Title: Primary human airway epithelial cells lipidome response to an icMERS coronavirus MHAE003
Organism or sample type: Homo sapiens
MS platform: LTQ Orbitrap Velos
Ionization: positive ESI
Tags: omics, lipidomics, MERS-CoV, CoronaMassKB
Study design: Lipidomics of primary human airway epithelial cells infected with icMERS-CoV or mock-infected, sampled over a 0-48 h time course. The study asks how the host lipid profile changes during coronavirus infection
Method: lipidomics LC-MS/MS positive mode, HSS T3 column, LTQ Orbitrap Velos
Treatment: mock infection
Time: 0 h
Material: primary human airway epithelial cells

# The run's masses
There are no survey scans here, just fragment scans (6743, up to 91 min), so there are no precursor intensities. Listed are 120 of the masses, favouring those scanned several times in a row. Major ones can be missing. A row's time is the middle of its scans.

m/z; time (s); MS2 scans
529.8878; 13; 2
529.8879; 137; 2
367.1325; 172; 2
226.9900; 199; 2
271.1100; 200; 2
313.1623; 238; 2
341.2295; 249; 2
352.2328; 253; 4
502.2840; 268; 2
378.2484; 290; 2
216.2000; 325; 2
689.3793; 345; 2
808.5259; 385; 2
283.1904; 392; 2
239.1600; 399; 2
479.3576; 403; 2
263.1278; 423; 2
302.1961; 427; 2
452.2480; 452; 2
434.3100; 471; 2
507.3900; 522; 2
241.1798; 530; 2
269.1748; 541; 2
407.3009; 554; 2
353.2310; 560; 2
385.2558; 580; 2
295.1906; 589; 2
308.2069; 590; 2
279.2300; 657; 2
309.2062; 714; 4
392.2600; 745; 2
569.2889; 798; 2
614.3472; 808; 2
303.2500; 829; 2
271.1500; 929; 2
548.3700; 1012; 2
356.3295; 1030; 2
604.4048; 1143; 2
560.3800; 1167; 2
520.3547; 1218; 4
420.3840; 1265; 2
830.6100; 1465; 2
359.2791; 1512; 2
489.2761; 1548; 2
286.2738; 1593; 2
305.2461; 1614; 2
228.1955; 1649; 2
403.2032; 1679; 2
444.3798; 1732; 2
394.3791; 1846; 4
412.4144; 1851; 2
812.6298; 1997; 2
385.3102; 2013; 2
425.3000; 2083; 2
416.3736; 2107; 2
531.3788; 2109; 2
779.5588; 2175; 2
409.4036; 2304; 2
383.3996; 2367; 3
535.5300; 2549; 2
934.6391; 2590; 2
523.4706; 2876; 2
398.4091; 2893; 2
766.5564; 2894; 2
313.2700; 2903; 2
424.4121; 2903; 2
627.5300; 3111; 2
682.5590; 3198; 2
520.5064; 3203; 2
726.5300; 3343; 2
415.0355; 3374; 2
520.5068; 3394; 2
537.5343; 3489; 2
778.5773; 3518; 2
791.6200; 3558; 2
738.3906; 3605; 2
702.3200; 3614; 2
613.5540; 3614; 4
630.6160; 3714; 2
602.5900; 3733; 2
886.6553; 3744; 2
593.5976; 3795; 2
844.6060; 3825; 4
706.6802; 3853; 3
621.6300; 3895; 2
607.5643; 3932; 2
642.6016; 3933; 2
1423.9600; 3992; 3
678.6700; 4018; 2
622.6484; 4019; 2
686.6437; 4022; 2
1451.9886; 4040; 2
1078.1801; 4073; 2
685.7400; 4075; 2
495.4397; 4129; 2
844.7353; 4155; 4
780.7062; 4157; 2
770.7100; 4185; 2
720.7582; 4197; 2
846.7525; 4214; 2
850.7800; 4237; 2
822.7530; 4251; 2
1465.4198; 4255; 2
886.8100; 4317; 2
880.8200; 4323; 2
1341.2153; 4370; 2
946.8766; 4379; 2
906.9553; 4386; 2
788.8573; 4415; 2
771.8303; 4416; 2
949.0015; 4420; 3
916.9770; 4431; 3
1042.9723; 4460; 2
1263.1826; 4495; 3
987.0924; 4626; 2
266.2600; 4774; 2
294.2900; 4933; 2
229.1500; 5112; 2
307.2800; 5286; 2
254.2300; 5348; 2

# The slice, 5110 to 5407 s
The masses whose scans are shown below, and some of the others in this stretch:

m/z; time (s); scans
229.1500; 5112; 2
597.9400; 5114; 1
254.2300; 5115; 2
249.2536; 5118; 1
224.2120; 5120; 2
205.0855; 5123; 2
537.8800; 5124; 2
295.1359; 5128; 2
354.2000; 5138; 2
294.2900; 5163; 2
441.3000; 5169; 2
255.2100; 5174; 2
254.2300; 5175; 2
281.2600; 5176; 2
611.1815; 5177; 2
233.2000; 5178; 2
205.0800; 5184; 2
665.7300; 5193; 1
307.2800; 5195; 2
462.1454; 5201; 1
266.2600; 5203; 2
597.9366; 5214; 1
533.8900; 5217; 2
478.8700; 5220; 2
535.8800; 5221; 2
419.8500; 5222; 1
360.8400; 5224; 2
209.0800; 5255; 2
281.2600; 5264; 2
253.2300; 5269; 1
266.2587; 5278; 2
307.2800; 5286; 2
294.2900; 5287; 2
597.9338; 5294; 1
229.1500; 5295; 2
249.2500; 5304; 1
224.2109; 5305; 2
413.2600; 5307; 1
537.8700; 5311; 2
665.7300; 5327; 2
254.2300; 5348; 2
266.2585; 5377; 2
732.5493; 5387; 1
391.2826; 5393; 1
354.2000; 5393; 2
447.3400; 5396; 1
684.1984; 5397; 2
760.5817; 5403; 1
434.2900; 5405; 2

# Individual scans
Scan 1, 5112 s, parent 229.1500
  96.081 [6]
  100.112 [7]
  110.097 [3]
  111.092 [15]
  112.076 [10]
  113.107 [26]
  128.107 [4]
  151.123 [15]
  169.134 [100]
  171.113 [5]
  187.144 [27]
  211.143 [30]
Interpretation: By mass alone: 151.123 C9H15N2+, 113.107 C6H13N2+, 111.092 C6H11N2+, 100.112 C6H14N+, 96.081 C6H10N+. Formula: undetermined. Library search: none.

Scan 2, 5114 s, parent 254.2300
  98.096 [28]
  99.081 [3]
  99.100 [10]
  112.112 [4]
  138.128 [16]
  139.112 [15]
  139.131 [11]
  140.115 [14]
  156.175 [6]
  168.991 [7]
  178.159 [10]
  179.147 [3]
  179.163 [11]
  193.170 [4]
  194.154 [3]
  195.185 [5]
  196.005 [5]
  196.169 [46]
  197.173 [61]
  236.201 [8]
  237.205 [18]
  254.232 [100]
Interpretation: Ion formula probably C15H29N2O+. The selected precursor is its M+1 isotope peak.

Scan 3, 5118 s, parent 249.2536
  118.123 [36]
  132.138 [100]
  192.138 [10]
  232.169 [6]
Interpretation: By mass alone: 132.138 C7H18NO+, 118.123 C6H16NO+. Formula: undetermined. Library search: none.

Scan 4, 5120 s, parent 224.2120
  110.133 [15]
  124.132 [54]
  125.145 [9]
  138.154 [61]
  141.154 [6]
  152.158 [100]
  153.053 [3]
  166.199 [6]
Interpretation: The ion is C13H26N3+. This scan alone may not settle the call. Some main peaks are unassigned, so the spectrum may be mixed.

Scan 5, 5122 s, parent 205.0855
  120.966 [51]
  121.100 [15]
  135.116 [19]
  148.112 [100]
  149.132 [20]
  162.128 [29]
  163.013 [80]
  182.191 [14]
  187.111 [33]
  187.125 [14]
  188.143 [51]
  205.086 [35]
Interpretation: Formula: undetermined. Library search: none.

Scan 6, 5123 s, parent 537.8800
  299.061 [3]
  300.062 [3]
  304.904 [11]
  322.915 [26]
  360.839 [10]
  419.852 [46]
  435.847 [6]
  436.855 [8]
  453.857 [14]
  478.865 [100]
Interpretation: Reads as inorganic or metal-containing ion. Confidence 0.80.

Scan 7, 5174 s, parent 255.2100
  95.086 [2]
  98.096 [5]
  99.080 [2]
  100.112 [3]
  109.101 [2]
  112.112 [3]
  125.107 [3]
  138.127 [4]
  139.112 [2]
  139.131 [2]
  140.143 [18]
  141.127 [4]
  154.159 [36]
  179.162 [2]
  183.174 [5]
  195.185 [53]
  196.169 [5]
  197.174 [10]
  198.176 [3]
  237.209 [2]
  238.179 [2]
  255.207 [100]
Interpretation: Formula: undetermined. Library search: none.

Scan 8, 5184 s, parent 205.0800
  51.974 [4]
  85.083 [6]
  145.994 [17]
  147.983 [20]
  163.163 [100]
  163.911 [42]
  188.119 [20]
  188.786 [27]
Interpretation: Ion formula probably C6H10N6NaO+. Some main peaks are unassigned, so the spectrum may be mixed.

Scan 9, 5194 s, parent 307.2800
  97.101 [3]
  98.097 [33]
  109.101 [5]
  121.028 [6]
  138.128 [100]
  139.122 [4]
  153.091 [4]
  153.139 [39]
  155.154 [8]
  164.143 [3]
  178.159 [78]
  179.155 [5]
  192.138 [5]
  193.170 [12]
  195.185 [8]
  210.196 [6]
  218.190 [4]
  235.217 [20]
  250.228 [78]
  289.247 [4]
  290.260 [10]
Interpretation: By mass alone: 98.097 C6H12N+. Formula: undetermined. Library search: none.

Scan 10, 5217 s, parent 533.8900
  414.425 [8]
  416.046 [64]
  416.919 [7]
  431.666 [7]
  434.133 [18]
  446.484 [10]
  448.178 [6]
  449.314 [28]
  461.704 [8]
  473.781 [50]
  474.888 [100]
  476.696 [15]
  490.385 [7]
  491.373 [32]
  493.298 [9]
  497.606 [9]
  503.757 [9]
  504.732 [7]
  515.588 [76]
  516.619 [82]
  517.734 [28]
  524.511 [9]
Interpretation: Reads as inorganic or metal-containing ion. This scan alone may not settle the call. Confidence 0.78.

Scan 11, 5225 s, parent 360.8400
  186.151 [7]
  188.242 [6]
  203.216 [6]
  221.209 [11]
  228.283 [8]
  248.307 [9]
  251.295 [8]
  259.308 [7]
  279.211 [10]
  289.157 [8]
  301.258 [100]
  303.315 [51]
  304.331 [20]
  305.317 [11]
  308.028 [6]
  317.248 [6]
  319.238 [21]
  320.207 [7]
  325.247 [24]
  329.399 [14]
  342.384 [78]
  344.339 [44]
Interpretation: Reads as inorganic or metal-containing ion. This scan alone may not settle the call. Confidence 0.78.

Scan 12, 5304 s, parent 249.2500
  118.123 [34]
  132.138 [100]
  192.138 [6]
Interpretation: Formula: undetermined. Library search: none.

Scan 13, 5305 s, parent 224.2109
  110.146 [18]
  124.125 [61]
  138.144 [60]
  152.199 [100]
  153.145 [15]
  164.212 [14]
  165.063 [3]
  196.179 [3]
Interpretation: The ion is C13H26N3+. This scan alone may not settle the call. Some main peaks are unassigned, so the spectrum may be mixed.

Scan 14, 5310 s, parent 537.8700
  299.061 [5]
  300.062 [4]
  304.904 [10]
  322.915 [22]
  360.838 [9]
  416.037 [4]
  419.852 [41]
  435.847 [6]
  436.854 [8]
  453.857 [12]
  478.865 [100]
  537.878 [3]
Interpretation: Reads as inorganic or metal-containing ion. Confidence 0.80.

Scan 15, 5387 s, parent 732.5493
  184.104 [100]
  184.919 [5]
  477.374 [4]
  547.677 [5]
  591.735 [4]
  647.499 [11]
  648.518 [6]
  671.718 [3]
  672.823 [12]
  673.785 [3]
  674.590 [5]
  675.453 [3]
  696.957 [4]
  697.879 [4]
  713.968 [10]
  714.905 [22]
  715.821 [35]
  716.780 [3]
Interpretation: Ion formula probably C40H79NO8P+. This scan alone may not settle the call. Some main peaks are unassigned, so the spectrum may be mixed.

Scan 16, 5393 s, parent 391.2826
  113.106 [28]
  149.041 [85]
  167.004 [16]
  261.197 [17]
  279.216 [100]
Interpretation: Reads as siloxane background ion. Confidence 0.95.

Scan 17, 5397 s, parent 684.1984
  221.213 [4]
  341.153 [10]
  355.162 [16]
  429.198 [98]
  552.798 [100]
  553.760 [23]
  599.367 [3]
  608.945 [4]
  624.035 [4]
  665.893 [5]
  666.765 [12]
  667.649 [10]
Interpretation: Reads as siloxane background ion. This scan alone may not settle the call. Confidence 0.93.

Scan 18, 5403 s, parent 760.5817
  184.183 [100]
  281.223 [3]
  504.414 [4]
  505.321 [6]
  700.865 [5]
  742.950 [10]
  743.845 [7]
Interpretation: Ion formula probably C42H83NO8P+. This scan alone may not settle the call.

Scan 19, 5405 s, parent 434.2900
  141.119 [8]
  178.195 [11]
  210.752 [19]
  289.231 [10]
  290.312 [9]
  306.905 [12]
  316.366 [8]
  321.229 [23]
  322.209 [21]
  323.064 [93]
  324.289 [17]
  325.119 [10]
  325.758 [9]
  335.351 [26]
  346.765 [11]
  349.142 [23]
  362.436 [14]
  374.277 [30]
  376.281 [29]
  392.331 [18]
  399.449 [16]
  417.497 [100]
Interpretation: Ion formula probably C25H40NO5+. Some main peaks are unassigned, so the spectrum may be mixed.

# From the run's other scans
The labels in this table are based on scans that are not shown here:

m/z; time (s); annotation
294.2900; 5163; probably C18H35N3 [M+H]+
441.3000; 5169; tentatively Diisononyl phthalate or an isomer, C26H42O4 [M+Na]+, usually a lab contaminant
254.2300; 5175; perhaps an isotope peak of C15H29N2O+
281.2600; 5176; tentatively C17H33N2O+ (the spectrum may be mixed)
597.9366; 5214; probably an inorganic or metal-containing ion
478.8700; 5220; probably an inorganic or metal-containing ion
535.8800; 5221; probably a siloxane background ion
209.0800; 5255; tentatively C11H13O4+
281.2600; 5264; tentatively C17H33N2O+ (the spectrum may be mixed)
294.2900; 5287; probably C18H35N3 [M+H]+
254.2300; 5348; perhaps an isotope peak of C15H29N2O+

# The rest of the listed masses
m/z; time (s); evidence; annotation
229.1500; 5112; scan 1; unassigned
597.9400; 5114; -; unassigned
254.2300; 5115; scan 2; perhaps an isotope peak of C15H29N2O+
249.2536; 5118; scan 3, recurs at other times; unassigned (perhaps background, or a peak's tail)
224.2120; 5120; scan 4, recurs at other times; probably C13H26N3+ (the spectrum may be mixed) (perhaps background, or a peak's tail)
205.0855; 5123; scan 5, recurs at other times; unassigned (perhaps background, or a peak's tail)
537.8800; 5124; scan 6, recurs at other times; probably an inorganic or metal-containing ion (perhaps background, or a peak's tail)
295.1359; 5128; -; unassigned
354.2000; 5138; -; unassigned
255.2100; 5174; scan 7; unassigned
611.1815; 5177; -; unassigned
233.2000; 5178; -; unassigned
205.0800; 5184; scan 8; tentatively C6H10N6NaO+ (the spectrum may be mixed)
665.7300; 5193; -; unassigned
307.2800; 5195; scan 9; unassigned
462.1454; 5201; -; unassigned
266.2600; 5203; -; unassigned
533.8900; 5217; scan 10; probably an inorganic or metal-containing ion
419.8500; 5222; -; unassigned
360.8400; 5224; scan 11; probably an inorganic or metal-containing ion
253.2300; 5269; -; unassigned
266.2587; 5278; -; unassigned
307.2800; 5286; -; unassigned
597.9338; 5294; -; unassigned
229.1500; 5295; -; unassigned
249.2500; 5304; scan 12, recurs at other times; unassigned (perhaps background, or a peak's tail)
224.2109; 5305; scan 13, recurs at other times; probably C13H26N3+ (the spectrum may be mixed) (perhaps background, or a peak's tail)
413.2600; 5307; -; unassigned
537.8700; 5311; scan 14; probably an inorganic or metal-containing ion
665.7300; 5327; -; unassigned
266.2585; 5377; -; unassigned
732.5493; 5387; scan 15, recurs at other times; tentatively C40H79NO8P+ (the spectrum may be mixed) (perhaps background, or a peak's tail)
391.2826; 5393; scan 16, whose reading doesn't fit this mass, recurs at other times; unassigned (perhaps background, or a peak's tail)
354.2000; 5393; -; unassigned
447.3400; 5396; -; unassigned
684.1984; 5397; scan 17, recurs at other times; probably a siloxane background ion (perhaps background, or a peak's tail)
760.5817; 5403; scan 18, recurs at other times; tentatively C42H83NO8P+ (perhaps background, or a peak's tail)
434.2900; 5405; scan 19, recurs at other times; tentatively C25H40NO5+ (the spectrum may be mixed) (perhaps background, or a peak's tail)